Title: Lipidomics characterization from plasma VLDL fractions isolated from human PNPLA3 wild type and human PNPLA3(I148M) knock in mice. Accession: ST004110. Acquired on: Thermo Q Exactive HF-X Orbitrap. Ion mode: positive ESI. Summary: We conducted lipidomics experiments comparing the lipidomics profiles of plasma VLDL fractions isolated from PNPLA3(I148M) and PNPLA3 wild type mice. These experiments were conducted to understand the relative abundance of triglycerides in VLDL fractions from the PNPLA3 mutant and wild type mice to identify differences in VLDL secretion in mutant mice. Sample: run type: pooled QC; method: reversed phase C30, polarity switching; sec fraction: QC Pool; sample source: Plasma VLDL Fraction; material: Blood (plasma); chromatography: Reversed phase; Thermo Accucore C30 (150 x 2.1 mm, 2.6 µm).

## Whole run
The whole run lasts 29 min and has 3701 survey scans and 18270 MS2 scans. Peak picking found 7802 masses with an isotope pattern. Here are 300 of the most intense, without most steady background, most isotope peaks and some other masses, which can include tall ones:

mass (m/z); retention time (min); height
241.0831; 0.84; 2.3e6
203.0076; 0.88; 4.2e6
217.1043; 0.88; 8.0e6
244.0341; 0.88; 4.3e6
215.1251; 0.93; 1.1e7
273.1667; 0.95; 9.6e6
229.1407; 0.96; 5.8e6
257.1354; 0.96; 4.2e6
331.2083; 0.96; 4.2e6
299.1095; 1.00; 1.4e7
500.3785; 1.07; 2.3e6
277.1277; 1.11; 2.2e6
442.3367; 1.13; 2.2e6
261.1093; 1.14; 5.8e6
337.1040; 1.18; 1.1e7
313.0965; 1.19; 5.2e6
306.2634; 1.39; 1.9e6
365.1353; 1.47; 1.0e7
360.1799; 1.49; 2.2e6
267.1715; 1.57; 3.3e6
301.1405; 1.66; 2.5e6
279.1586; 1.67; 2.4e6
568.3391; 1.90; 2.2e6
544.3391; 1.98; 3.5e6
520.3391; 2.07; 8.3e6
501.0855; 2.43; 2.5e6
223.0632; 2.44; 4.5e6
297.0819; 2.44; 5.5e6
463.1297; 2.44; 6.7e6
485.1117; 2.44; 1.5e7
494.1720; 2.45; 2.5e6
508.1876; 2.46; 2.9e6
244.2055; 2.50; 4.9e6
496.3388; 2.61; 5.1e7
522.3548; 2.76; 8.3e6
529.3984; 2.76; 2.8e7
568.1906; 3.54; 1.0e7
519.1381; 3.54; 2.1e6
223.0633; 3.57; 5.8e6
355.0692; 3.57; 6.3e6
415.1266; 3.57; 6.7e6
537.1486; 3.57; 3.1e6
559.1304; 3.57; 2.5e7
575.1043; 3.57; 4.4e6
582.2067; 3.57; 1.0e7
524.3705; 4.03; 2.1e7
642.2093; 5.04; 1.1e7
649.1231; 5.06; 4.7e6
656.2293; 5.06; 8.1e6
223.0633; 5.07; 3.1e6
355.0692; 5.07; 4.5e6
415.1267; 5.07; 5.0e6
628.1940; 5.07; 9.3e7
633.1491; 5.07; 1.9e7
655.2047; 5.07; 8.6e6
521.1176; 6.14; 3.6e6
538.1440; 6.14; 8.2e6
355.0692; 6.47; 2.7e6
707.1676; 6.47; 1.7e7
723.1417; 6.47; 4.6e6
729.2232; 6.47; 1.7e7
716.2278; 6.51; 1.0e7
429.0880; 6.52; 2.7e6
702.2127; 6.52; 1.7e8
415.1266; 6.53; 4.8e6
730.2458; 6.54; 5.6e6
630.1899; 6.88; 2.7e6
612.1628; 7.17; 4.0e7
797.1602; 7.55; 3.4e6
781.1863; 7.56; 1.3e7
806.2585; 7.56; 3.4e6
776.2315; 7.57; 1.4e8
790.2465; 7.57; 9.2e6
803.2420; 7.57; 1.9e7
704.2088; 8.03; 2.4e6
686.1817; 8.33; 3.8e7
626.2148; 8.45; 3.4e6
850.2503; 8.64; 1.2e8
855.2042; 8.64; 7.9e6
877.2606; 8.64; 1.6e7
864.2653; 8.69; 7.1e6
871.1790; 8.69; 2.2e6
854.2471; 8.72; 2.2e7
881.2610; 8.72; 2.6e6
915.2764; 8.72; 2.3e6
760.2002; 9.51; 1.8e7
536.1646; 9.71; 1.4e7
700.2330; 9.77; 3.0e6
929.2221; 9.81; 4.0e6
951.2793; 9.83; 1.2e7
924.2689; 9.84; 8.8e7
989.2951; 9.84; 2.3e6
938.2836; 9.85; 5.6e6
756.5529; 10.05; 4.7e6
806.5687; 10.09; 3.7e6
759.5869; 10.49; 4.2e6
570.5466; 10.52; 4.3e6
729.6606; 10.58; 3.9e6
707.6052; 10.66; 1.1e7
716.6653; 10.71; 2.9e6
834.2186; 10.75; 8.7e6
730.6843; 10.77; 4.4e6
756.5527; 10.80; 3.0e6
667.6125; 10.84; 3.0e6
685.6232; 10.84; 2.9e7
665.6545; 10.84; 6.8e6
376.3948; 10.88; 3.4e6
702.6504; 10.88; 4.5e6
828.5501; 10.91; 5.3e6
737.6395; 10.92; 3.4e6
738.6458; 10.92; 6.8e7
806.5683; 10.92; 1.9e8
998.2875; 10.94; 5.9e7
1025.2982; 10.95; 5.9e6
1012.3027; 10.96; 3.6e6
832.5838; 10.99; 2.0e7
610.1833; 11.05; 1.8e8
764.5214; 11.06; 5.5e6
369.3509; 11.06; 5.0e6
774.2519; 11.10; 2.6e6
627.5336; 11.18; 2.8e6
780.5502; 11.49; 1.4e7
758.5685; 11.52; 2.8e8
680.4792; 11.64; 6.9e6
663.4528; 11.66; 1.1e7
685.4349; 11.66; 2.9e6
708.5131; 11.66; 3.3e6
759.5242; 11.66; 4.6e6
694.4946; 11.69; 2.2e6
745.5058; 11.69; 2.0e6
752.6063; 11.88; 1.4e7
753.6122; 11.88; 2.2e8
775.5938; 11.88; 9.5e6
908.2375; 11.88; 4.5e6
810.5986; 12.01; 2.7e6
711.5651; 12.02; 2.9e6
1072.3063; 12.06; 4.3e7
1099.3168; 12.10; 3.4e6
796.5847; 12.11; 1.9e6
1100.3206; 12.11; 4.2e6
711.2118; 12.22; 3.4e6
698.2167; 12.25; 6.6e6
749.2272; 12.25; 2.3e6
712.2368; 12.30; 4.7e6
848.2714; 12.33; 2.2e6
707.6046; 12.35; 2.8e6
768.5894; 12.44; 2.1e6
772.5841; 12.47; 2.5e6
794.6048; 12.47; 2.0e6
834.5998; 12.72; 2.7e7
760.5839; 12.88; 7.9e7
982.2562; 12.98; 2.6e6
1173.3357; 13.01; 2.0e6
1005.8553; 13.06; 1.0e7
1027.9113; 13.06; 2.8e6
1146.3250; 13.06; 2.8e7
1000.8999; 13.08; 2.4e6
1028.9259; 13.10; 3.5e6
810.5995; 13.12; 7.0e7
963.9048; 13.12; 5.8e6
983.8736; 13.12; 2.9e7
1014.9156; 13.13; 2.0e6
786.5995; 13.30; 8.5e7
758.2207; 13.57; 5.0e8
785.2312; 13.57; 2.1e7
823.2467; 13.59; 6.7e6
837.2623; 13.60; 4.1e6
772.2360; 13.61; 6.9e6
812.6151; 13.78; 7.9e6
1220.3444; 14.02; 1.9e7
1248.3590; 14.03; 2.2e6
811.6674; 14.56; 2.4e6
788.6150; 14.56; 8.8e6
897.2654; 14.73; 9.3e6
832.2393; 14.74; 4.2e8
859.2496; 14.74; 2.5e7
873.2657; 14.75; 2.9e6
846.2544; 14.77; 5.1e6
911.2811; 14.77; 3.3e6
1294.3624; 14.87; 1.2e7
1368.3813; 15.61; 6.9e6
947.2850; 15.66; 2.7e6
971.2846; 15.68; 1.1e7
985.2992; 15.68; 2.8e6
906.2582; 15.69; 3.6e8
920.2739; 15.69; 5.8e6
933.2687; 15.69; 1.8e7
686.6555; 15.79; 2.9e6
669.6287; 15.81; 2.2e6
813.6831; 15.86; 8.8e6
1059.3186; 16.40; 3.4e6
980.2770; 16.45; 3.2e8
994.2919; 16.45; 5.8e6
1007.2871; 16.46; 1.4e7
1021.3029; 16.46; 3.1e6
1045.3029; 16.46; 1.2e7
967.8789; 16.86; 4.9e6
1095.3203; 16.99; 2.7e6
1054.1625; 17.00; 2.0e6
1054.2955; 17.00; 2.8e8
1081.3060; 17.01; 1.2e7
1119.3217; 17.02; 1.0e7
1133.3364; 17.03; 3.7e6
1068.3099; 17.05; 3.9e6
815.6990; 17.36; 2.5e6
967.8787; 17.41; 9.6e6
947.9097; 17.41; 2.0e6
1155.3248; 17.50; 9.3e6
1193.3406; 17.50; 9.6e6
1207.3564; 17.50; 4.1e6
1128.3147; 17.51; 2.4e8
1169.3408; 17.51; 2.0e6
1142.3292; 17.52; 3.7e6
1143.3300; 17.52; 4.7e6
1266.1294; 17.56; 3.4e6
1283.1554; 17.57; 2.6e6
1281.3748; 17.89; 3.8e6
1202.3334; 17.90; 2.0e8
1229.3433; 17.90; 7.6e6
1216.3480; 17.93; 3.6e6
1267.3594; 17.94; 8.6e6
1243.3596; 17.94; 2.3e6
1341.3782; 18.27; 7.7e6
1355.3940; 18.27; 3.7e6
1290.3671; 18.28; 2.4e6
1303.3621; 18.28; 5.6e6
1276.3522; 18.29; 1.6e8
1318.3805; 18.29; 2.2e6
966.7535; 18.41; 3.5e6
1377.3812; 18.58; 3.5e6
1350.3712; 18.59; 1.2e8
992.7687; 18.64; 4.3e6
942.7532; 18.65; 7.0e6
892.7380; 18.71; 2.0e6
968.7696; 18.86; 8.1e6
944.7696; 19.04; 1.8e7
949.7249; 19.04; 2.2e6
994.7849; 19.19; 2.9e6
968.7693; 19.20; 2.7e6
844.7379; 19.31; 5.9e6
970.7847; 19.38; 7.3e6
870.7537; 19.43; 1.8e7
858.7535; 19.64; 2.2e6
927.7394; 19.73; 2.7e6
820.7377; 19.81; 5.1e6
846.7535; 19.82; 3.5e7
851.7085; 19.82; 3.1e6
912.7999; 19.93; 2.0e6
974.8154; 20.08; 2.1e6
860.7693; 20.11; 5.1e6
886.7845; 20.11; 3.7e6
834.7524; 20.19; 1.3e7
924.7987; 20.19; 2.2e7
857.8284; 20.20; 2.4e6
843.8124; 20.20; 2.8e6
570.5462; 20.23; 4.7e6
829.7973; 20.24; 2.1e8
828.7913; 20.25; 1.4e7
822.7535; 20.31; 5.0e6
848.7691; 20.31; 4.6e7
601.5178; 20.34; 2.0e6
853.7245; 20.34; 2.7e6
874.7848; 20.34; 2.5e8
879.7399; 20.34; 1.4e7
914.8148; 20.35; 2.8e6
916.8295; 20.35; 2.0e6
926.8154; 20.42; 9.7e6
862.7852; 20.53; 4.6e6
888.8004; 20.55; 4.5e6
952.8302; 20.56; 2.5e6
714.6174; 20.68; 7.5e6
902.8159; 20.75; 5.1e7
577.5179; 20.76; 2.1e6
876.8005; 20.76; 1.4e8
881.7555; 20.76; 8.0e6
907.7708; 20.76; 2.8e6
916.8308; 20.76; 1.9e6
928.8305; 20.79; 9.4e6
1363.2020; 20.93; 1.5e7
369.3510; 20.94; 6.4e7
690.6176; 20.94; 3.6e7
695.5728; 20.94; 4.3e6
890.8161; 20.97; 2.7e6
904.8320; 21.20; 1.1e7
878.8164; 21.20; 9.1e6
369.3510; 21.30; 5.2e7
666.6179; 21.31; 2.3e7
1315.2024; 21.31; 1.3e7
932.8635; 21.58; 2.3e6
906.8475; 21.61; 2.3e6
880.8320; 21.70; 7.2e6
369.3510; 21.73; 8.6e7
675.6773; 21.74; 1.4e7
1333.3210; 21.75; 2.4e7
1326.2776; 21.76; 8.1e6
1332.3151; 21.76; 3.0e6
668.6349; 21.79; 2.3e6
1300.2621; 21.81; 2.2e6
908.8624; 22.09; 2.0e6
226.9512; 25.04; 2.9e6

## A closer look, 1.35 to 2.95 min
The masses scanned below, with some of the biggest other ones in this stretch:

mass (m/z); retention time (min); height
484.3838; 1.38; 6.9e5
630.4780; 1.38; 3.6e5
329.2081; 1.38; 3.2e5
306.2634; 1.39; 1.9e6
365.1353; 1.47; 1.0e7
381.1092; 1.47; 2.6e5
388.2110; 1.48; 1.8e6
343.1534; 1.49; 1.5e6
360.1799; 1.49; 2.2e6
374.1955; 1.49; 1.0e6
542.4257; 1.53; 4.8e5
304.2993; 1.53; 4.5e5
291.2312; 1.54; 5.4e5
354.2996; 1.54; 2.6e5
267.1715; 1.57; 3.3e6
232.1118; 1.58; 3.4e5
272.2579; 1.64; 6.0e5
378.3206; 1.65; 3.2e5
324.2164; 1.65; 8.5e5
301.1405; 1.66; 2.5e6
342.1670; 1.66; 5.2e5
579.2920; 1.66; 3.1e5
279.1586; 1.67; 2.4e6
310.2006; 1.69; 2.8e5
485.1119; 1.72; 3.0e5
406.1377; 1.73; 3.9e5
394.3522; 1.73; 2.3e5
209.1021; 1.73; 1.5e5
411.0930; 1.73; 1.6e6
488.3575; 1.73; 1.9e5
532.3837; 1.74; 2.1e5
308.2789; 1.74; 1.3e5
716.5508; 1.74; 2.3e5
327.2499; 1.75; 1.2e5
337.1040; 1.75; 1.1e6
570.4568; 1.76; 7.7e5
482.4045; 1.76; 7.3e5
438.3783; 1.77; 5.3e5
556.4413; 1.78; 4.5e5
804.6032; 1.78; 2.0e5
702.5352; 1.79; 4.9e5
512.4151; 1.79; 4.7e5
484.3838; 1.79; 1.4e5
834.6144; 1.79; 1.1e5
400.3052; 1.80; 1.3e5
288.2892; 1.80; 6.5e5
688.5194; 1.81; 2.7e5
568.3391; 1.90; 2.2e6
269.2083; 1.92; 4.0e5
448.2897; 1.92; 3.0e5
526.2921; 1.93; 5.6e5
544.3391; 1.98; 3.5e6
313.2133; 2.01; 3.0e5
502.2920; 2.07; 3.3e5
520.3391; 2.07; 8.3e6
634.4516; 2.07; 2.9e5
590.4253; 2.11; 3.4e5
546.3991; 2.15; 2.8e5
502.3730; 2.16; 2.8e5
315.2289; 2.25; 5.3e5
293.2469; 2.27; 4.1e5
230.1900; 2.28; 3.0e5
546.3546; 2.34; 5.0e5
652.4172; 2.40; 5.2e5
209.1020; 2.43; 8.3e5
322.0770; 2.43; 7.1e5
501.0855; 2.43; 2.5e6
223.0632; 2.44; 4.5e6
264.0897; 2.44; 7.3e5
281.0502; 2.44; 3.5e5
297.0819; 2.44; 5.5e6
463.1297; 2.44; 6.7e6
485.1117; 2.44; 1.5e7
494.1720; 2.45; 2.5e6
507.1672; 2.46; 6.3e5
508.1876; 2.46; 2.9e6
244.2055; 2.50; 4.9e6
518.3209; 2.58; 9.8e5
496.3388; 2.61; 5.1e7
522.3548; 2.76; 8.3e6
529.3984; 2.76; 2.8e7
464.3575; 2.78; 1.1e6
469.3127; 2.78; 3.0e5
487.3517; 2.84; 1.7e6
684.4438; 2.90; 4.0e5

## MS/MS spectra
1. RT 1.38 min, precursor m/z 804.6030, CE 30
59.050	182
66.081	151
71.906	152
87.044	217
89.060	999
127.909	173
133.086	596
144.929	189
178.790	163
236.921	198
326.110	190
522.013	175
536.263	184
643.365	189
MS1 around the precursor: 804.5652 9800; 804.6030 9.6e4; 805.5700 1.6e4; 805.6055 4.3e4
Low-mass fragments fit 133.086 C6H13O3+, 89.060 C4H9O2+, 87.044 C4H7O2+, 59.050 C3H7O+. Often a marker: 133.086 (polyethylene glycol unit), 89.060 (polyethylene glycol unit); isomers are possible.

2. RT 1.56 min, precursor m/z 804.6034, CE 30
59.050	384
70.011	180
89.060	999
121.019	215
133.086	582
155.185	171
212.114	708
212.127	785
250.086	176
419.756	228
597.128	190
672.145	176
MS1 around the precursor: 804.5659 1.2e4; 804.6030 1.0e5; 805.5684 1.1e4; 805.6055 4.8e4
Low-mass fragments fit 133.086 C6H13O3+, 89.060 C4H9O2+. Often a marker: 133.086 (polyethylene glycol unit), 89.060 (polyethylene glycol unit); isomers are possible.

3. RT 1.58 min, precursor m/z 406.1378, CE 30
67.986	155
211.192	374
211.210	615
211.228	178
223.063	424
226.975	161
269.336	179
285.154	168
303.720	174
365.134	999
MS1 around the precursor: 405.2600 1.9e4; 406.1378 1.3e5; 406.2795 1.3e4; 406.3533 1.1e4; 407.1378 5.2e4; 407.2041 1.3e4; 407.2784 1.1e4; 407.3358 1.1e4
Likely siloxane background ion. This scan alone may not settle the call.

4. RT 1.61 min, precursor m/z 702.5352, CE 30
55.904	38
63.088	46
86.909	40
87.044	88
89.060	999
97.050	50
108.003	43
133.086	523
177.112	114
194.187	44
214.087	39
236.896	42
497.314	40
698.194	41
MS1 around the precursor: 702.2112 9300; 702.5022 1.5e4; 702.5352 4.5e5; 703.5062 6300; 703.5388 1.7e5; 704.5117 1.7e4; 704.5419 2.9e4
Best ion formula, uncertain: C35H76NO12+.
Peak assignments:
  87.044 C4H7O2+
  89.060 C4H9O2+
  133.086 C6H13O3+
  177.112 C8H17O4+
Chance of each structure for C35H72O12 [M+NH4]+:
  CCCCCCCCCCCCCOCCOCCOCCOCCOCCOCCOCCOCCOCCOCCOCCO: 22%
  none of these: 78%

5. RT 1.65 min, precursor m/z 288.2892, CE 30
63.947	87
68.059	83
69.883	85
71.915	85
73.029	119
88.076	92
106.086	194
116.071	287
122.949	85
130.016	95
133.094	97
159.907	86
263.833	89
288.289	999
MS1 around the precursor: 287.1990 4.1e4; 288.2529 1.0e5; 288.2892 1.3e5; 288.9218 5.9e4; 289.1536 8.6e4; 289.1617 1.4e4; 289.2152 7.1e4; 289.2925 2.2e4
Composition C17H38NO2+; not identified further. May be an in-source fragment. The spectrum may be mixed.

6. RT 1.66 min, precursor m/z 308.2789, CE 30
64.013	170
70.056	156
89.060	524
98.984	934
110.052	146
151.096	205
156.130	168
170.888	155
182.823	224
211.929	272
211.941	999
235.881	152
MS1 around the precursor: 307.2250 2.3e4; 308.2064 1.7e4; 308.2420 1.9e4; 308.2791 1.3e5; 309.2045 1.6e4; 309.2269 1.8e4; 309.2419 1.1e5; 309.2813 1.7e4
Best ion formula, uncertain: C16H38NO4+. This ion alone may not settle the call. Much of the strong signal is not assigned to this ion.

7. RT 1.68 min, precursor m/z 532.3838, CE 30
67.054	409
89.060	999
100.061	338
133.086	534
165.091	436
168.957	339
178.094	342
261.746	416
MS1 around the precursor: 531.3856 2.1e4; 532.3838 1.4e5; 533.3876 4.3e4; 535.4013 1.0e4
Best ion formula, uncertain: C28H54NO8+.
Peak assignments:
  67.054 C5H7+
  165.091 C10H13O2+
Chance of each structure for C28H50O8 [M+NH4]+:
  CC(C)(C)CC(C)(C)c1ccc(OCCOCCOCCOCCOCCOCCOCCO)cc1: 23%
  CCCCCCCCc1ccc(OCCOCCOCCOCCOCCOCCOCCO)cc1: 5%
  none of these: 72%

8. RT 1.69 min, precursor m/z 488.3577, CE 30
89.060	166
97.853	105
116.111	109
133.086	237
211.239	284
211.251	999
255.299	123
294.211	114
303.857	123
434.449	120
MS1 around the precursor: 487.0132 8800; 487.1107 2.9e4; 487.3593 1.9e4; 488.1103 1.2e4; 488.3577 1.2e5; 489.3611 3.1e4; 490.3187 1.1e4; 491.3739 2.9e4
Low-mass fragments fit 133.086 C6H13O3+, 89.060 C4H9O2+. Often a marker: 133.086 (polyethylene glycol unit), 89.060 (polyethylene glycol unit); isomers are possible.

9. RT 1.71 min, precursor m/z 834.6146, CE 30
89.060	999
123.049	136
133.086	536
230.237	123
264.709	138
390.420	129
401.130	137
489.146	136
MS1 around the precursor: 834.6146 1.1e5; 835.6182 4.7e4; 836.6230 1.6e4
Low-mass fragments fit 133.086 C6H13O3+, 89.060 C4H9O2+. Often a marker: 133.086 (polyethylene glycol unit), 89.060 (polyethylene glycol unit); isomers are possible.

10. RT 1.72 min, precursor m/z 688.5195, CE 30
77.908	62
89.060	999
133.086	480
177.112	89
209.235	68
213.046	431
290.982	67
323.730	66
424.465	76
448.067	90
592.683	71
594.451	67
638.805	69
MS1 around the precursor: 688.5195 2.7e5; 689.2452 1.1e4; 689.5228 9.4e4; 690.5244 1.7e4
Best ion formula, uncertain: C34H74NO12+. This scan alone may not settle the call.
Peak assignments:
  89.060 C4H9O2+
  133.086 C6H13O3+
  177.112 C8H17O4+
Chance of each structure for C34H70O12 [M+NH4]+:
  CCCCCCCCCCCCOCCOCCOCCOCCOCCOCCOCCOCCOCCOCCOCCO: 11%
  none of these: 89%

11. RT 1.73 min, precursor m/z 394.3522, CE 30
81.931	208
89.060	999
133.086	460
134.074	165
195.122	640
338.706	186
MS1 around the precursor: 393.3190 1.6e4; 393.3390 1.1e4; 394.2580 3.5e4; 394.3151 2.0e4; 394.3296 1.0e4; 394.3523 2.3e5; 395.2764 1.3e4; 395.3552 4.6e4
Ion C21H48NO5+, likely [M+NH4]+ of C21H44O5; structure open. Likely class: Organooxygen compounds.
Peak assignments:
  195.122 C8H19O5+
Chance of each structure for C21H44O5 [M+NH4]+:
  2-[2-[2-(2-tridecoxyethoxy)ethoxy]ethoxy]ethanol, CCCCCCCCCCCCCOCCOCCOCCOCCO: 9%
  2-[2-[2-(2-tridecan-7-yloxyethoxy)ethoxy]ethoxy]ethanol, CCCCCCC(CCCCCC)OCCOCCOCCOCCO: 6%
  CCCCCCCCCCCC(C)OCCOCCOCCOCCO (in silico): 4%
  none of these: 81%

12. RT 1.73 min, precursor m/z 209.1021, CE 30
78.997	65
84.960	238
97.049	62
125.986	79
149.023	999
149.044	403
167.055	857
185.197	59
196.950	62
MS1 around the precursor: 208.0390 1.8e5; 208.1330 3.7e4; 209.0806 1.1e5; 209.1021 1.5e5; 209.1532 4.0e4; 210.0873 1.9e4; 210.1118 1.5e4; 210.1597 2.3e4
Neutral losses: C3H6 to 167.055. Low-mass fragments fit 149.044 C5H9O5+. The spectrum may be mixed.

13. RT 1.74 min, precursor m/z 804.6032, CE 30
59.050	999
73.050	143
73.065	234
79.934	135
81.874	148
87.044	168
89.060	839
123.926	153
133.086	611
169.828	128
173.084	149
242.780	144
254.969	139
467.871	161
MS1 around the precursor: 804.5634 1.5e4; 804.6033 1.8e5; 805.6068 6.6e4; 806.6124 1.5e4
Low-mass fragments fit 133.086 C6H13O3+, 89.060 C4H9O2+, 87.044 C4H7O2+, 73.065 C4H9O+. Often a marker: 133.086 (polyethylene glycol unit), 89.060 (polyethylene glycol unit); isomers are possible.

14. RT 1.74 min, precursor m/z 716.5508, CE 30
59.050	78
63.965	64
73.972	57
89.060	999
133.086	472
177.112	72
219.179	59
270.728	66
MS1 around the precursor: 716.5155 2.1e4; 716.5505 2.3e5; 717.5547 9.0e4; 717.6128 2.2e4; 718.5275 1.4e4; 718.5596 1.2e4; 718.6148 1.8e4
Ion C36H78NO12+, likely [M+NH4]+ of C36H74O12; structure open. Likely class: Organooxygen compounds.
Peak assignments:
  59.050 C3H7O+
  89.060 C4H9O2+
  133.086 C6H13O3+
  177.112 C8H17O4+
Chance of each structure for C36H74O12 [M+NH4]+:
  CCCCCCCCCCCCCCOCCOCCOCCOCCOCCOCCOCCOCCOCCOCCOCCO: 27%
  none of these: 73%

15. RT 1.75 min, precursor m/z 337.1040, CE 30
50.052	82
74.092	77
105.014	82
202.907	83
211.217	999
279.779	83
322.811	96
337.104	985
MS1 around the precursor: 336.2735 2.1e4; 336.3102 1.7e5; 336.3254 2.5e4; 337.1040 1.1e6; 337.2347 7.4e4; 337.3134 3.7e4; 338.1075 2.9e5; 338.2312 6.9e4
Best ion formula, uncertain: C18H18NaO5+. This ion alone may not settle the call.

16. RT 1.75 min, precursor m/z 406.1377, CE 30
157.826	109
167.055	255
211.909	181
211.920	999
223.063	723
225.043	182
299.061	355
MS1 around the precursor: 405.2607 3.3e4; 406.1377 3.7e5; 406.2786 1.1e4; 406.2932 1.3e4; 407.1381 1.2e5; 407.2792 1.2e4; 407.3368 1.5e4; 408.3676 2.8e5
Likely siloxane background ion.

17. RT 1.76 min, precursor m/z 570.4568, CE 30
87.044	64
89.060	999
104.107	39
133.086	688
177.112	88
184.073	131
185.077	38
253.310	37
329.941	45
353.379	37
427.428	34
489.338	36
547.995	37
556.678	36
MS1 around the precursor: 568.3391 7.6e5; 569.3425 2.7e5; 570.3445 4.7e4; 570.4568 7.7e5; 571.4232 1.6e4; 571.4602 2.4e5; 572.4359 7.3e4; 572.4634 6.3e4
Ion C29H64NO9+, likely [M+NH4]+ of C29H60O9; structure open. Likely class: Organooxygen compounds.
Peak assignments:
  87.044 C4H7O2+
  89.060 C4H9O2+
  133.086 C6H13O3+
  177.112 C8H17O4+
Chance of each structure for C29H60O9 [M+NH4]+:
  CCCCCCCCCCCC(C)OCCOCCOCCOCCOCCOCCOCCOCCO: 26%
  CCCCCCCCCCCCCOCCOCCOCCOCCOCCOCCOCCOCCO: 14%
  CCCCCCCCCCC(CC)OCCOCCOCCOCCOCCOCCOCCOCCO (in silico): 4%
  CCCCCCC(CCCCCC)OCCOCCOCCOCCOCCOCCOCCOCCO (in silico): 3%
  none of these: 53%

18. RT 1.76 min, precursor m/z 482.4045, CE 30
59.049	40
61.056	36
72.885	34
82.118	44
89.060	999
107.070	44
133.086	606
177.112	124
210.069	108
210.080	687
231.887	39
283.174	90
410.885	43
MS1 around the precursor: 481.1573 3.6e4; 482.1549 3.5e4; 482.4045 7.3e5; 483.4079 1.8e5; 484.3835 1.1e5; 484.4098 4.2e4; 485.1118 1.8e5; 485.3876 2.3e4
Ion C25H56NO7+, likely [M+NH4]+ of C25H52O7; structure open. Likely class: Organooxygen compounds.
Peak assignments:
  107.070 C4H11O3+
Chance of each structure for C25H52O7 [M+NH4]+:
  CCCCCCCCCCCCCOCCOCCOCCOCCOCCOCCO: 50%
  none of these: 50%

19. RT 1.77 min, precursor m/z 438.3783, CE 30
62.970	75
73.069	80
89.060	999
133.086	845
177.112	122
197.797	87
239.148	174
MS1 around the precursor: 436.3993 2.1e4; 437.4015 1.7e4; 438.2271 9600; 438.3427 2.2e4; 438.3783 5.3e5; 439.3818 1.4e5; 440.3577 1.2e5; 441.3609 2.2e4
Ion C23H52NO6+, likely [M+NH4]+ of C23H48O6; structure open. Likely class: Organooxygen compounds.
Chance of each structure for C23H48O6 [M+NH4]+:
  2-[2-[2-[2-(2-tridecoxyethoxy)ethoxy]ethoxy]ethoxy]ethanol, CCCCCCCCCCCCCOCCOCCOCCOCCOCCO: 13%
  CCCCCCCCCCCC(C)OCCOCCOCCOCCOCCO (in silico): 8%
  CCCCCCCC(CCCCC)OCCOCCOCCOCCOCCO: 3%
  none of these: 76%

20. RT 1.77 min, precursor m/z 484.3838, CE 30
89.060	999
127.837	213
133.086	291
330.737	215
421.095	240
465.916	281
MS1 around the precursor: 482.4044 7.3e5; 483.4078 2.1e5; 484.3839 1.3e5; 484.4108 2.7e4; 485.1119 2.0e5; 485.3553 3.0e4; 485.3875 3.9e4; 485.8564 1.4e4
Low-mass fragments fit 133.086 C6H13O3+, 89.060 C4H9O2+. Often a marker: 133.086 (polyethylene glycol unit), 89.060 (polyethylene glycol unit); isomers are possible.

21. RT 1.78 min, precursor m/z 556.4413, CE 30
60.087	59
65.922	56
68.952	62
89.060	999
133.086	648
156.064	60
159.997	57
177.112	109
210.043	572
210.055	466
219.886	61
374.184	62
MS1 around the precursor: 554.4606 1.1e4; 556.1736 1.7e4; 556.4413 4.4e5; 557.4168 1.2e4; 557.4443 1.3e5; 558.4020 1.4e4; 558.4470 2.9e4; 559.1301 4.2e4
[M+NH4]+ of C28H58O9; a weak lead is Octaethylene glycol monododecyl ether, CCCCCCCCCCCCOCCOCCOCCOCCOCCOCCOCCOCCO or something close to it. Likely class: Organooxygen compounds.
Peak assignments:
  89.060 C4H9O2+
  133.086 C6H13O3+
  177.112 C8H17O4+
Chance of each structure for C28H58O9 [M+NH4]+:
  Octaethylene glycol monododecyl ether, CCCCCCCCCCCCOCCOCCOCCOCCOCCOCCOCCOCCO: 42%
  none of these: 58%

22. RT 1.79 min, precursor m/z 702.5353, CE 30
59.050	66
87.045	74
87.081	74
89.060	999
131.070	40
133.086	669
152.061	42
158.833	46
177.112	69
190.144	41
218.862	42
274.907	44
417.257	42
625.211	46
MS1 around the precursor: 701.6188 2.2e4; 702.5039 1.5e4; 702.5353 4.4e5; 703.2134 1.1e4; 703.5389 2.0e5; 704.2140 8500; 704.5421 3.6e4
Best ion formula, uncertain: C35H76NO12+.
Peak assignments:
  59.050 C3H7O+
  87.045 C4H7O2+
  87.081 C5H11O+
  89.060 C4H9O2+
  133.086 C6H13O3+
  177.112 C8H17O4+
  190.144 C9H20NO3+
Chance of each structure for C35H72O12 [M+NH4]+:
  CCCCCCCCCCCCCOCCOCCOCCOCCOCCOCCOCCOCCOCCOCCOCCO: 22%
  none of these: 78%

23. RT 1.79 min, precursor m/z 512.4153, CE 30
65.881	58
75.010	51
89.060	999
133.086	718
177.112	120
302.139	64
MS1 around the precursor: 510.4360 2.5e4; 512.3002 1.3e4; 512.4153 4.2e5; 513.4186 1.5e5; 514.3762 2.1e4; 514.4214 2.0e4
[M+NH4]+ of C26H54O8; a weak lead is Dodecylheptaglycol, CCCCCCCCCCCCOCCOCCOCCOCCOCCOCCOCCO or something close to it. Likely class: Organooxygen compounds.
Peak assignments:
  89.060 C4H9O2+
  133.086 C6H13O3+
  177.112 C8H17O4+
Chance of each structure for C26H54O8 [M+NH4]+:
  Dodecylheptaglycol, CCCCCCCCCCCCOCCOCCOCCOCCOCCOCCOCCO: 34%
  none of these: 66%

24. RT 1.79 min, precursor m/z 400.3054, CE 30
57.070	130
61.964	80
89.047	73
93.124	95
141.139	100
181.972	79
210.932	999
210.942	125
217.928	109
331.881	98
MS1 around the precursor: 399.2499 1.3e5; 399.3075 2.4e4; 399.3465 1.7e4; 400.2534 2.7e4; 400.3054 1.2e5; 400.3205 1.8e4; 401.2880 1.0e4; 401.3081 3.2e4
Low-mass fragments fit 141.139 C8H17N2+, 57.070 C4H9+.

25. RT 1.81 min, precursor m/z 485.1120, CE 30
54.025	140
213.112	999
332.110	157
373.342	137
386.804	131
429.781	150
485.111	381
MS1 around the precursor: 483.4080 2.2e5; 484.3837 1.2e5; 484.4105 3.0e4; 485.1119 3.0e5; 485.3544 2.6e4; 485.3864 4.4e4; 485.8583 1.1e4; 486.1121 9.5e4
Ranked ion formulas (unconfirmed): C16H22N4NaO12+ 0.13.

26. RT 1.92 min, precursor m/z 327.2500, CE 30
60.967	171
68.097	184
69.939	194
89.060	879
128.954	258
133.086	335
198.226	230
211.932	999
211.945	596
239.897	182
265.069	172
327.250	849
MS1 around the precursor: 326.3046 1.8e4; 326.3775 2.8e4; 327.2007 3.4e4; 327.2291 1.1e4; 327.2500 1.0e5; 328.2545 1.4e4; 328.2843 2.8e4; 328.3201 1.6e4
Low-mass fragments fit 133.086 C6H13O3+, 89.060 C4H9O2+. Often a marker: 133.086 (polyethylene glycol unit), 89.060 (polyethylene glycol unit); isomers are possible.

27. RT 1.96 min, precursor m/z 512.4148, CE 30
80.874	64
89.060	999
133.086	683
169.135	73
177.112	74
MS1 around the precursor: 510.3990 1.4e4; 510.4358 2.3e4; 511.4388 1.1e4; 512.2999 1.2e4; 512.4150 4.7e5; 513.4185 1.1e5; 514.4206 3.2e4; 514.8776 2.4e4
Ion C26H58NO8+, likely [M+NH4]+ of C26H54O8; structure open.
Peak assignments:
  89.060 C4H9O2+
  133.086 C6H13O3+
  177.112 C8H17O4+
Chance of each structure for C26H54O8 [M+NH4]+:
  Dodecylheptaglycol, CCCCCCCCCCCCOCCOCCOCCOCCOCCOCCOCCO: 26%
  none of these: 74%

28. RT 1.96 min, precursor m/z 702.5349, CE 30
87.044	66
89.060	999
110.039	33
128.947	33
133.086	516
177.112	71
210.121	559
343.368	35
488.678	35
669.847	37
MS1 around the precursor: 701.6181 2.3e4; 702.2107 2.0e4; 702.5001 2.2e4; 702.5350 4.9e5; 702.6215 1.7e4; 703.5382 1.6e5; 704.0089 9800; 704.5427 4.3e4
Ion C35H76NO12+, likely [M+NH4]+ of C35H72O12; structure open. Likely class: Organooxygen compounds.
Peak assignments:
  87.044 C4H7O2+
  89.060 C4H9O2+
  133.086 C6H13O3+
  177.112 C8H17O4+
Chance of each structure for C35H72O12 [M+NH4]+:
  CCCCCCCCCCCCCOCCOCCOCCOCCOCCOCCOCCOCCOCCOCCOCCO: 30%
  CC(C)CCCCCCCCCCOCCOCCOCCOCCOCCOCCOCCOCCOCCOCCOCCO: 3%
  none of these: 67%

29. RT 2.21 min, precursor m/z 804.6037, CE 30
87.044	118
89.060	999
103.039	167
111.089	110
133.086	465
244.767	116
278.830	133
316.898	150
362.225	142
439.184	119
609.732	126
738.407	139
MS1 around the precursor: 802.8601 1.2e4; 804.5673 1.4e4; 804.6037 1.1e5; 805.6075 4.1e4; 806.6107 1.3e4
Low-mass fragments fit 133.086 C6H13O3+, 103.039 C4H7O3+, 89.060 C4H9O2+, 87.044 C4H7O2+. Often a marker: 133.086 (polyethylene glycol unit), 89.060 (polyethylene glycol unit); isomers are possible.

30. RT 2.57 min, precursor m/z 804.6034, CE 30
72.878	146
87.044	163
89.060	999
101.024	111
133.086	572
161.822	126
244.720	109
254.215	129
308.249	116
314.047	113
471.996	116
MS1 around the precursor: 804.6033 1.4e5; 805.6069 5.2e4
Low-mass fragments fit 133.086 C6H13O3+, 89.060 C4H9O2+, 87.044 C4H7O2+. Often a marker: 133.086 (polyethylene glycol unit), 89.060 (polyethylene glycol unit); isomers are possible.

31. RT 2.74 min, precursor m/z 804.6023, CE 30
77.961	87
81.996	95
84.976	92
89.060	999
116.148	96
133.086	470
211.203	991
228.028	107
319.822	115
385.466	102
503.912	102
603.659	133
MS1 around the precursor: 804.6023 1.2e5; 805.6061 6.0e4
Low-mass fragments fit 133.086 C6H13O3+, 89.060 C4H9O2+. Often a marker: 133.086 (polyethylene glycol unit), 89.060 (polyethylene glycol unit); isomers are possible.

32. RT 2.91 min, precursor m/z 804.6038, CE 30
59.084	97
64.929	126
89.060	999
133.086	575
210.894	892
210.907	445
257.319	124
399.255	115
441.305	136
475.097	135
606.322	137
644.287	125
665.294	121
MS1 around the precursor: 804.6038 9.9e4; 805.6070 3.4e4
Low-mass fragments fit 133.086 C6H13O3+, 89.060 C4H9O2+. Often a marker: 133.086 (polyethylene glycol unit), 89.060 (polyethylene glycol unit); isomers are possible.

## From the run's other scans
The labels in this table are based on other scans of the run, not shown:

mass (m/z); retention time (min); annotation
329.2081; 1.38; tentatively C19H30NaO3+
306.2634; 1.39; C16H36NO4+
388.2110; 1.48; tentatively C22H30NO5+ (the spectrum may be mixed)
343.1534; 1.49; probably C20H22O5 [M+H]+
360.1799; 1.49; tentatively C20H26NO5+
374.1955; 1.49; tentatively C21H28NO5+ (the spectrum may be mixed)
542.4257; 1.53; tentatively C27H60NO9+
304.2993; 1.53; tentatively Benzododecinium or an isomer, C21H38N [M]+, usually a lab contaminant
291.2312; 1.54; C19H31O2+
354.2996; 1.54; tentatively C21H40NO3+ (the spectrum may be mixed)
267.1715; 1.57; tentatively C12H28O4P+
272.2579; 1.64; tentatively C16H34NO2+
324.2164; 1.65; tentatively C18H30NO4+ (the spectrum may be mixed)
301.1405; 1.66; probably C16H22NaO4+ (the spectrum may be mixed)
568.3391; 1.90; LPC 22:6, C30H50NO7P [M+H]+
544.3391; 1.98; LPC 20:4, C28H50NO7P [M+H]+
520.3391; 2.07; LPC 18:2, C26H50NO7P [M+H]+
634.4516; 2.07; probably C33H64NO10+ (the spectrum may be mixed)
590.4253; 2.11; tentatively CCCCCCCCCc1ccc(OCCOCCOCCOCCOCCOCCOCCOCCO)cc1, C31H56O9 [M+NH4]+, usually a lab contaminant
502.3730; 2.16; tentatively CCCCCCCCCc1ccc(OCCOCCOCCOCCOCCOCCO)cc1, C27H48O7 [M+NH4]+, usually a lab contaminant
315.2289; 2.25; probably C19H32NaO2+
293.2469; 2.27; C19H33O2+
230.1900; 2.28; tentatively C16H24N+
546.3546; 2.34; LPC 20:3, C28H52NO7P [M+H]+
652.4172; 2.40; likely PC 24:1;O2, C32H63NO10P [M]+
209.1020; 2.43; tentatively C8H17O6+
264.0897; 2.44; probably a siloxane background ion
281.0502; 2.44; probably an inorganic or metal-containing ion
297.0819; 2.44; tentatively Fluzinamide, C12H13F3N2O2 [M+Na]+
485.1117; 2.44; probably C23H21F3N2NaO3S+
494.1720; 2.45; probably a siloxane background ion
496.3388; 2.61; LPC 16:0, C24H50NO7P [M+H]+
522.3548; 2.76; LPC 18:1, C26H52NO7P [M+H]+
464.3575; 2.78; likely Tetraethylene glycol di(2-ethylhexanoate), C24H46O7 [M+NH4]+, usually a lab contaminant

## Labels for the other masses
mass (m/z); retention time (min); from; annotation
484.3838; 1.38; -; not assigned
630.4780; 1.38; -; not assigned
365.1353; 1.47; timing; probably [M+Na]+ of the molecule that gives 343.1534 (C20H22O5)
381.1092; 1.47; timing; probably [M+K]+ of the molecule that gives 343.1534 (C20H22O5)
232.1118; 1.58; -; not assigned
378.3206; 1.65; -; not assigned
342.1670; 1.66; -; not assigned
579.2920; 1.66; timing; probably [2M+Na]+ of the molecule that gives 301.1405 (C16H22O4)
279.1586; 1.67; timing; probably [M+H]+ of the molecule that gives 301.1405 (C16H22O4)
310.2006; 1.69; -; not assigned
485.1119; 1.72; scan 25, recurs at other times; not assigned (perhaps background, or a peak's tail)
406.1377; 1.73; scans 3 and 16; probably a siloxane background ion
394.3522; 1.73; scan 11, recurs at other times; probably C21H44O5 [M+NH4]+ (perhaps background, or a peak's tail)
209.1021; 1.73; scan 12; not assigned
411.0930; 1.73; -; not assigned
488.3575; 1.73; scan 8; not assigned
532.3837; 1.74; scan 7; tentatively C28H54NO8+
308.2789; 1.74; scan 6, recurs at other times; tentatively C16H38NO4+ (the spectrum may be mixed) (perhaps background, or a peak's tail)
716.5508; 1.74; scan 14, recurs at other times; probably C36H74O12 [M+NH4]+ (perhaps background, or a peak's tail)
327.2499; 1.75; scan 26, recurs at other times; not assigned (perhaps background, or a peak's tail)
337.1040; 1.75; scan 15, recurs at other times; tentatively C18H18NaO5+ (perhaps background, or a peak's tail)
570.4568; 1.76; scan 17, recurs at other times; probably C29H60O9 [M+NH4]+ (perhaps background, or a peak's tail)
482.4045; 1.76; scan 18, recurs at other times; probably C25H52O7 [M+NH4]+ (perhaps background, or a peak's tail)
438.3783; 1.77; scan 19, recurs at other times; probably C23H48O6 [M+NH4]+ (perhaps background, or a peak's tail)
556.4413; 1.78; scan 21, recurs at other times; tentatively Octaethylene glycol monododecyl ether or an isomer, C28H58O9 [M+NH4]+, usually a lab contaminant (perhaps background, or a peak's tail)
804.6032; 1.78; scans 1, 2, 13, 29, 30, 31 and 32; not assigned
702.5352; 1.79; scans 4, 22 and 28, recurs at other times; probably C35H72O12 [M+NH4]+ (perhaps background, or a peak's tail)
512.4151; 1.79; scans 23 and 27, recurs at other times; tentatively Dodecylheptaglycol or an isomer, C26H54O8 [M+NH4]+, usually a lab contaminant (perhaps background, or a peak's tail)
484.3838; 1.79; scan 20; not assigned
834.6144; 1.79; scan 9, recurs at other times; not assigned (perhaps background, or a peak's tail)
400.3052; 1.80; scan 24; not assigned
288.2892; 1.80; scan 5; probably C17H38NO2+ (the spectrum may be mixed)
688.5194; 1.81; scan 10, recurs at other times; tentatively C34H74NO12+ (perhaps background, or a peak's tail)
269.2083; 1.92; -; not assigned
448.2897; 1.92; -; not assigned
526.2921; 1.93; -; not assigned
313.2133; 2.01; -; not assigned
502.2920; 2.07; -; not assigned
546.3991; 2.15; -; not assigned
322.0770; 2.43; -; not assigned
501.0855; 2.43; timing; probably [M+K]+ of the molecule that gives 485.1117 (C23H21F3N2O3S)
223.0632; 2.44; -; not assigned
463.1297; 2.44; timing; probably [M+H]+ of the molecule that gives 485.1117 (C23H21F3N2O3S)
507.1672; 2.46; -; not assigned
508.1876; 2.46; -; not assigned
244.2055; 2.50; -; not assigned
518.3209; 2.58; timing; probably [M+Na]+ of the molecule that gives 496.3388 (LPC 16:0)
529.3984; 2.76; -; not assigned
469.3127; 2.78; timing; probably [M+Na]+ of the molecule that gives 464.3575 (likely Tetraethylene glycol di(2-ethylhexanoate)), usually a lab contaminant
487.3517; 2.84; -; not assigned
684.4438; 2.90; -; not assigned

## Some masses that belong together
- At 1.49 min, 3 masses probably come from one molecule, C20H22O5: 343.1534 [M+H]+, 365.1353 [M+Na]+ and 381.1092 [M+K]+.
- At 1.66 min, 3 masses probably come from one molecule, C16H22O4: 301.1405 [M+Na]+, 279.1586 [M+H]+ and 579.2920 [2M+Na]+.
- At 2.44 min, 3 masses probably come from one molecule, C23H21F3N2O3S: 485.1117 [M+Na]+, 463.1297 [M+H]+ and 501.0855 [M+K]+.
- At 2.61 min, 2 masses probably come from one molecule, LPC 16:0 (C24H50NO7P): 496.3388 [M+H]+ and 518.3209 [M+Na]+.
- At 2.78 min, 2 masses probably come from one molecule, likely Tetraethylene glycol di(2-ethylhexanoate) (C24H46O7), usually a lab contaminant: 464.3575 [M+NH4]+ and 469.3127 [M+Na]+.